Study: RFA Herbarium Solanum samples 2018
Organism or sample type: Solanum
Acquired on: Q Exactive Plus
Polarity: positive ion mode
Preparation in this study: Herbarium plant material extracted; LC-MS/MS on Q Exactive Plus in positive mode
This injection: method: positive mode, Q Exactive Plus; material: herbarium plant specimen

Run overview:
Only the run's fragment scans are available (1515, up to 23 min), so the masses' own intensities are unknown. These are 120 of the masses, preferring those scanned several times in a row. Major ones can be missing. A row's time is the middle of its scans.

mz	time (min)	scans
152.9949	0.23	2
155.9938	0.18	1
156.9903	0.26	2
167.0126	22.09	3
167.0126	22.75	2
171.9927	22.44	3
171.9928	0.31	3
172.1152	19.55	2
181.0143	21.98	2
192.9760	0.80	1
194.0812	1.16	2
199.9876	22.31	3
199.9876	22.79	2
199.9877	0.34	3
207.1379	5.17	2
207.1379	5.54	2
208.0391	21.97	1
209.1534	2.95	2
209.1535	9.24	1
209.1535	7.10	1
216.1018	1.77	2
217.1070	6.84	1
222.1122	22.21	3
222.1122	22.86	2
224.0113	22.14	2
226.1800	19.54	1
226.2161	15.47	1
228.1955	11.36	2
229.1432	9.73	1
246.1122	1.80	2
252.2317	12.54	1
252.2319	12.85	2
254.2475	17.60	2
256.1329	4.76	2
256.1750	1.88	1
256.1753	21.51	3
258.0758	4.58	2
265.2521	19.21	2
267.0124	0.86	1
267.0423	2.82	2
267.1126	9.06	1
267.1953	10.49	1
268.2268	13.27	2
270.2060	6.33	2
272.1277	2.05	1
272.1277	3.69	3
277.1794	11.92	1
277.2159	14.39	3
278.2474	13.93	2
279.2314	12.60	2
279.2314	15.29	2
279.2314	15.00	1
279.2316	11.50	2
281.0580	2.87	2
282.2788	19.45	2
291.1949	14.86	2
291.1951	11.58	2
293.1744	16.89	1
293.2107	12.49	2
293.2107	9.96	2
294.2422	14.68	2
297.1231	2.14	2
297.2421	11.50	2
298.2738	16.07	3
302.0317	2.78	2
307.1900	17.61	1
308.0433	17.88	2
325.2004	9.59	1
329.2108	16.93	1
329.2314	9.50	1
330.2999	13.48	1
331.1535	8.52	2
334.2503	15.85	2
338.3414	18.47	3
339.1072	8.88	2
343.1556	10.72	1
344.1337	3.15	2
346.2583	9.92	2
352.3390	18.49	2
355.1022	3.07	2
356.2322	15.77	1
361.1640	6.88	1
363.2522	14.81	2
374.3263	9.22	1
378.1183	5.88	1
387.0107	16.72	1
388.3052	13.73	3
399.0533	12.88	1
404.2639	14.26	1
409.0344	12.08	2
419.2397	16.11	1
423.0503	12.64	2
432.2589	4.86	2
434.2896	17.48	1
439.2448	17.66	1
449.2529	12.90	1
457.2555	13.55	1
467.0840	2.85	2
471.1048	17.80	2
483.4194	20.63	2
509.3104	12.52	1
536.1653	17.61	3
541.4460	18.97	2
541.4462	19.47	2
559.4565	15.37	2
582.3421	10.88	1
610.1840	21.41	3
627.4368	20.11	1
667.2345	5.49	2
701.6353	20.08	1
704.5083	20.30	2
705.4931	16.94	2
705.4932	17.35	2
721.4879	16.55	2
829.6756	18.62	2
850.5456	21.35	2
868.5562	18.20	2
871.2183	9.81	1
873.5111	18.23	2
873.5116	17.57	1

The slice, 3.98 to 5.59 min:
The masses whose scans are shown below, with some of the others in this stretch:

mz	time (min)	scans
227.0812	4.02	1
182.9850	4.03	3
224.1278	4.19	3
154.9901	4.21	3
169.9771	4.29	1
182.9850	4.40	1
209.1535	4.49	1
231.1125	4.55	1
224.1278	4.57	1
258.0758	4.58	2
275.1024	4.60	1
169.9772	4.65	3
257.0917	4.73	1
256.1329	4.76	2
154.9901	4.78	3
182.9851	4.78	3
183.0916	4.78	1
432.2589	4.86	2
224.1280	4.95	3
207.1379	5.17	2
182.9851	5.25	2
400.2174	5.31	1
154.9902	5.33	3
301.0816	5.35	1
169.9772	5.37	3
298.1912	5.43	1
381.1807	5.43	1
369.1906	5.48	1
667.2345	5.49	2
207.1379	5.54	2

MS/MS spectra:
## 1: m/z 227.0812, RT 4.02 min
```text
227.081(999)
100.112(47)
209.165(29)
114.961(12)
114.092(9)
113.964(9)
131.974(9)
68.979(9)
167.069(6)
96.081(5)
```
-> By mass alone: 114.092 C6H12NO+. Formula: undetermined. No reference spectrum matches.

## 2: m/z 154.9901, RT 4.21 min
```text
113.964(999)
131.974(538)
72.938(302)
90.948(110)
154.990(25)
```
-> Reads as inorganic or metal-containing ion.

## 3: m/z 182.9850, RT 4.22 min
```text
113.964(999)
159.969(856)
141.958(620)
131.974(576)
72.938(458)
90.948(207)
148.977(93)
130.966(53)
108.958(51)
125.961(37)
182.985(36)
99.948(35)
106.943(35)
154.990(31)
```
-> Reads as inorganic or metal-containing ion.

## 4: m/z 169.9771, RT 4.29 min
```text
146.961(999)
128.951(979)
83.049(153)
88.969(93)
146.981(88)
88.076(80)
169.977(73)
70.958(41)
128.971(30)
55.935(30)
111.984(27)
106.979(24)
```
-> Reads as inorganic or metal-containing ion.

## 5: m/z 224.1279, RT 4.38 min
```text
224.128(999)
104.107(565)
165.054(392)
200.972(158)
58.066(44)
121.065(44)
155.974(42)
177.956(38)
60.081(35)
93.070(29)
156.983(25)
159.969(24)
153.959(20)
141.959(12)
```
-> Likely formula C12H18NO3 ([M]+, ion C12H18NO3+).
Annotated peaks:
- 224.128 precursor
- 165.054 C9H9O3+ (loss of C3H9N)
- 121.065 C8H9O+
- 104.107 C5H14NO+
- 93.070 C7H9+
- 60.081 C3H10N+
- 58.066 C3H8N+
Structure candidates for C12H18NO3 [M]+, most likely first:
- 2-(2-hydroxybenzoyl)oxyethyl-trimethylazanium, C[N+](C)(C)CCOC(=O)c1ccccc1O (in silico) (0.18)
- not listed (0.82)

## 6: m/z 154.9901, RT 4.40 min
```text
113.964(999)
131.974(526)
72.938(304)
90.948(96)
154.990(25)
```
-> Reads as inorganic or metal-containing ion.

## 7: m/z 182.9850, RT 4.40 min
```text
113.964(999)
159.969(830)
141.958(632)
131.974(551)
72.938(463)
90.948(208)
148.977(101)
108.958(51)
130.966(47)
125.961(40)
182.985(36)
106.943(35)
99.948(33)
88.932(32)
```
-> Reads as inorganic or metal-containing ion.

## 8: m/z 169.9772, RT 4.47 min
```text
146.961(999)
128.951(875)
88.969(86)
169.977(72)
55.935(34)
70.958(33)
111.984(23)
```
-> Reads as inorganic or metal-containing ion.

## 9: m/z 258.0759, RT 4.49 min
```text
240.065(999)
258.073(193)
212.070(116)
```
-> Likely formula C14H11NO4 ([M+H]+, ion C14H12NO4+).
Annotated peaks:
- 258.073 precursor
- 240.065 C14H10NO3+ (loss of H2O)
- 212.070 C13H10NO2+ (loss of CH2O2)

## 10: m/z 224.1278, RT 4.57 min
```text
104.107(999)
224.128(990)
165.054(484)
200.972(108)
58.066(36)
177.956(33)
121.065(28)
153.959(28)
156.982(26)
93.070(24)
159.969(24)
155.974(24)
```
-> Likely formula C12H18NO3 ([M]+, ion C12H18NO3+). Class: Benzene and substituted derivatives.
Annotated peaks:
- 224.128 precursor
- 165.054 C9H9O3+ (loss of C3H9N)
- 104.107 C5H14NO+
Structure candidates for C12H18NO3 [M]+, most likely first:
- 2-(2-hydroxybenzoyl)oxyethyl-trimethylazanium, C[N+](C)(C)CCOC(=O)c1ccccc1O (in silico) (0.18)
- not listed (0.82)

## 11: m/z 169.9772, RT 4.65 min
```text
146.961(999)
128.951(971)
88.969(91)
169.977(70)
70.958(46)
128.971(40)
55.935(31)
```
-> Reads as inorganic or metal-containing ion.

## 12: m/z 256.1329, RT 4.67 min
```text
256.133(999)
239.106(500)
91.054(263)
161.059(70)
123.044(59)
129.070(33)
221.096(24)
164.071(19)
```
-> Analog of Higenamine (Oc1ccc(CC2NCCc3cc(O)c(O)cc32)cc1); mass difference -15.9949, -O. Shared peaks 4, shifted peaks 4. That gives C16H17NO2 ([M+H]+). The scaffold is a hypothesis.
Annotated peaks:
- 256.133 precursor
- 239.106 C16H15O2+ (loss of NH3)
- 221.096 C16H13O+ (loss of H2O + NH3)
- 164.071 C9H10NO2+ (loss of C7H8)
- 161.059 C10H9O2+ (loss of C6H9N)
- 129.070 C10H9+
- 123.044 C7H7O2+
- 91.054 C7H7+

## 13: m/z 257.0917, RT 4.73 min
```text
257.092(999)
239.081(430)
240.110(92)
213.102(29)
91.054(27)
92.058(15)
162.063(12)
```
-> Composition C14H13N2O3+; not identified further.
Annotated peaks:
- 257.092 precursor
- 239.081 C14H11N2O2+ (loss of H2O)
- 213.102 C13H13N2O+ (loss of CO2)
- 91.054 C7H7+
Structure candidates for C14H12N2O3 [M+H]+, most likely first:
- 2-[(4-hydroxy-3-methylphenyl)diazenyl]benzoic acid, Cc1cc(N=Nc2ccccc2C(=O)O)ccc1O (0.26)
- not listed (0.74)

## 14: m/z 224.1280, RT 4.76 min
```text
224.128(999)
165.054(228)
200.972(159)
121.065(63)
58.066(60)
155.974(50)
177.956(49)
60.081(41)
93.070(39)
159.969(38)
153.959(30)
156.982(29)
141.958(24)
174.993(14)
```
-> Tentative composition C12H18NO3+.
Annotated peaks:
- 224.128 precursor
- 165.054 C9H9O3+ (loss of C3H9N)
- 121.065 C8H9O+
- 93.070 C7H9+
- 60.081 C3H10N+
- 58.066 C3H8N+

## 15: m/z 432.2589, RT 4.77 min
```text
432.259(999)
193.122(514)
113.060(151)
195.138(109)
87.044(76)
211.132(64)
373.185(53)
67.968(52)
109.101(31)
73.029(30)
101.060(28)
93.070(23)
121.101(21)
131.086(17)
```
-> Losses from the precursor: C3H9N to 373.185. Tentative formulas, best first: C21H38NO8+ 0.88. Assuming C21H38NO8+: assigned ions: 373.185 C18H29O8+, 211.132 C12H19O3+, 195.138 C12H19O2+, 193.122 C12H17O2+, 121.101 C9H13+, 113.060 C6H9O2+, 109.101 C8H13+, 101.060 C5H9O2+, 93.070 C7H9+, 87.044 C4H7O2+, 73.029 C3H5O2+. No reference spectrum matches.

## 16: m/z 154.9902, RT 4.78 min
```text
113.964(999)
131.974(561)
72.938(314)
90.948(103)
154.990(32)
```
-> Reads as inorganic or metal-containing ion.

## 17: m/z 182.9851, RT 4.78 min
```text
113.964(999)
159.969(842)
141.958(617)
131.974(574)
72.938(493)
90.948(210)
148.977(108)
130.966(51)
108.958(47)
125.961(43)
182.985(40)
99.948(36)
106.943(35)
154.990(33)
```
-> Reads as inorganic or metal-containing ion.

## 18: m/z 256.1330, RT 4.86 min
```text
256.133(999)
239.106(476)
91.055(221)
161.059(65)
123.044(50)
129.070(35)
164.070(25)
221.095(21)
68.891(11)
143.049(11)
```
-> Composition C16H18NO2+; not identified further. Class: Isoquinolines and derivatives.
Annotated peaks:
- 256.133 precursor
- 239.106 C16H15O2+ (loss of NH3)
- 221.095 C16H13O+ (loss of H2O + NH3)
- 164.070 C9H10NO2+ (loss of C7H8)
- 161.059 C10H9O2+ (loss of C6H9N)
- 129.070 C10H9+
- 123.044 C7H7O2+
- 91.055 C7H7+

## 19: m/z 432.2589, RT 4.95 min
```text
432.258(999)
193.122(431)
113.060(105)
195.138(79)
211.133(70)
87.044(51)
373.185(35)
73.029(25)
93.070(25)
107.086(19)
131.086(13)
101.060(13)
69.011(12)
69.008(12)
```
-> Tentative formulas, best first: C21H38NO8+ 0.81. Assuming C21H38NO8+: assigned ions: 373.185 C18H29O8+, 211.133 C12H19O3+, 195.138 C12H19O2+, 193.122 C12H17O2+, 113.060 C6H9O2+, 107.086 C8H11+, 93.070 C7H9+, 87.044 C4H7O2+, 73.029 C3H5O2+. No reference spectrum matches.

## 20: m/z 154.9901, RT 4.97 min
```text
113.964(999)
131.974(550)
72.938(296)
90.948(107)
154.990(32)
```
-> Reads as inorganic or metal-containing ion.

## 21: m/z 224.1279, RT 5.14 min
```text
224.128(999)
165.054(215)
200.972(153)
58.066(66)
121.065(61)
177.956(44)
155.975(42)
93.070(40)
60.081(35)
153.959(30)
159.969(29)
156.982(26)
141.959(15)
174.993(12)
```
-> Tentative composition C12H18NO3+.
Annotated peaks:
- 224.128 precursor
- 165.054 C9H9O3+ (loss of C3H9N)
- 121.065 C8H9O+
- 93.070 C7H9+
- 60.081 C3H10N+
- 58.066 C3H8N+

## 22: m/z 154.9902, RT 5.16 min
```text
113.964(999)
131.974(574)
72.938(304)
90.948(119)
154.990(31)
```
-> Reads as inorganic or metal-containing ion.

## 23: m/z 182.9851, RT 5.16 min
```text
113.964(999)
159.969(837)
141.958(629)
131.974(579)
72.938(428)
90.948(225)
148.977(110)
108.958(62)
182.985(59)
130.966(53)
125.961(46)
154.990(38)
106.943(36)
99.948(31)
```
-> Reads as inorganic or metal-containing ion.

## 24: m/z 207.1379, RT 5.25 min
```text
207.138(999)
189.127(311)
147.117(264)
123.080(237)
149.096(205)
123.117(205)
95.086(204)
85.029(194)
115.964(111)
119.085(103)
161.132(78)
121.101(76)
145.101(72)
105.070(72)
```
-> Composition C13H19O2+; not identified further.
Annotated peaks:
- 207.138 precursor
- 189.127 C13H17O+ (loss of H2O)
- 161.132 C12H17+ (loss of CH2O2)
- 149.096 C10H13O+ (loss of C3H6O)
- 147.117 C11H15+ (loss of C2H4O2)
- 145.101 C11H13+ (loss of C2H6O2)
- 123.117 C9H15+ (loss of C4H4O2)
- 123.080 C8H11O+ (loss of C5H8O)
- 121.101 C9H13+ (loss of C4H6O2)
- 119.085 C9H11+ (loss of C4H8O2)
- 105.070 C8H9+
- 95.086 C7H11+
- 85.029 C4H5O2+

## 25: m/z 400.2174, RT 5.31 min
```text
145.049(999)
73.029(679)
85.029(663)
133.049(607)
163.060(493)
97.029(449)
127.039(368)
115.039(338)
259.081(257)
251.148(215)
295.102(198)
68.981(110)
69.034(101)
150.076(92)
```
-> Likely formula C16H30O10 ([M+NH4]+, ion C16H34NO10+).
Annotated peaks:
- 251.148 C11H23O6+
- 163.060 C6H11O5+
- 150.076 C5H12NO4+
- 145.049 C6H9O4+
- 133.049 C5H9O4+
- 127.039 C6H7O3+
- 115.039 C5H7O3+
- 97.029 C5H5O2+
- 85.029 C4H5O2+
- 73.029 C3H5O2+
- 69.034 C4H5O+
Structure candidates for C16H30O10 [M+NH4]+, most likely first:
- CC(C)CCOC1OC(COC2OCC(O)C(O)C2O)C(O)C(O)C1O (0.10)
- CCCCCOC1OC(COC2OCC(O)C(O)C2O)C(O)C(O)C1O (in silico) (0.08)
- not listed (0.82)

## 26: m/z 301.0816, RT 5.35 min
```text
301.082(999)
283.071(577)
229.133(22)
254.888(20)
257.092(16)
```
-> Tentatively CN(C)c1ccc2nc3c(C(=O)O)cc(=O)c(O)c-3oc2c1 (C15H12N2O5, [M+H]+).
Annotated peaks:
- 301.082 precursor
- 283.071 C15H11N2O4+ (loss of H2O)
Structure candidates for C15H12N2O5 [M+H]+, most likely first:
- CN(C)c1ccc2nc3c(C(=O)O)cc(=O)c(O)c-3oc2c1 (0.65)
- not listed (0.35)

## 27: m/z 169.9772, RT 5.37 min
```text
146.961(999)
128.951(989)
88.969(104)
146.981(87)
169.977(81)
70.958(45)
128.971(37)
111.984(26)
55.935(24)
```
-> Reads as inorganic or metal-containing ion.

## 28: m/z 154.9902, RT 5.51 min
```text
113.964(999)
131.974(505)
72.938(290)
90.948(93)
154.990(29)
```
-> Reads as inorganic or metal-containing ion.

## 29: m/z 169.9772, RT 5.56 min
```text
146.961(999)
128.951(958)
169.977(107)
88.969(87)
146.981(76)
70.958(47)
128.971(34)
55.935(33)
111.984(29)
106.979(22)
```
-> Reads as inorganic or metal-containing ion.

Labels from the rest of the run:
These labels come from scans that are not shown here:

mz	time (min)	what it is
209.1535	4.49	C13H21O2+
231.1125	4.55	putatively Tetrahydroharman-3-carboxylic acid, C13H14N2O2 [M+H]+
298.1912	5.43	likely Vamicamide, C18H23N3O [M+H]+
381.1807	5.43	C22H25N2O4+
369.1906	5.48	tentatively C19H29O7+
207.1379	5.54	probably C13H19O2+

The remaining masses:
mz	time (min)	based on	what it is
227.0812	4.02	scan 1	unassigned
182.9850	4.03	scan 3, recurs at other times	probably an inorganic or metal-containing ion (perhaps background, or a peak's tail)
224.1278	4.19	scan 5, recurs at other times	probably C12H18NO3 [M]+ (perhaps background, or a peak's tail)
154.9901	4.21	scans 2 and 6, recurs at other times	probably an inorganic or metal-containing ion (perhaps background, or a peak's tail)
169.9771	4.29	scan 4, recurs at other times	probably an inorganic or metal-containing ion (perhaps background, or a peak's tail)
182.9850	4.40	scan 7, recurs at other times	probably an inorganic or metal-containing ion (perhaps background, or a peak's tail)
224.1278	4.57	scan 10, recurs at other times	probably C12H18NO3 [M]+ (perhaps background, or a peak's tail)
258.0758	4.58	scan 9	probably C14H11NO4 [M+H]+
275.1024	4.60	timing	probably [M+NH4]+ of the molecule that gives 258.0758 (C14H11NO4)
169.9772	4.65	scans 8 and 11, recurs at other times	probably an inorganic or metal-containing ion (perhaps background, or a peak's tail)
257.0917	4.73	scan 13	C14H13N2O3+
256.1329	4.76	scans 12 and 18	probably C16H17NO2 [M+H]+
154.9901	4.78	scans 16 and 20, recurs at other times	probably an inorganic or metal-containing ion (perhaps background, or a peak's tail)
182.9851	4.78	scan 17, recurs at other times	probably an inorganic or metal-containing ion (perhaps background, or a peak's tail)
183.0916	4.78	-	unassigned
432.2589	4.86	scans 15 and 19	unassigned
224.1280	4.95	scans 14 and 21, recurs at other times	tentatively C12H18NO3+ (perhaps background, or a peak's tail)
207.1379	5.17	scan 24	C13H19O2+
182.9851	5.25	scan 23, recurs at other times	probably an inorganic or metal-containing ion (perhaps background, or a peak's tail)
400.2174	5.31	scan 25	probably C16H30O10 [M+NH4]+
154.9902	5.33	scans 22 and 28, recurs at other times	probably an inorganic or metal-containing ion (perhaps background, or a peak's tail)
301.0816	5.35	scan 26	tentatively CN(C)c1ccc2nc3c(C(=O)O)cc(=O)c(O)c-3oc2c1, C15H12N2O5 [M+H]+
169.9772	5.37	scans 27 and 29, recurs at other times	probably an inorganic or metal-containing ion (perhaps background, or a peak's tail)
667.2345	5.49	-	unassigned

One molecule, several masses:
- At 4.58 min, 2 masses probably come from one molecule, C14H11NO4: 258.0758 [M+H]+ and 275.1024 [M+NH4]+.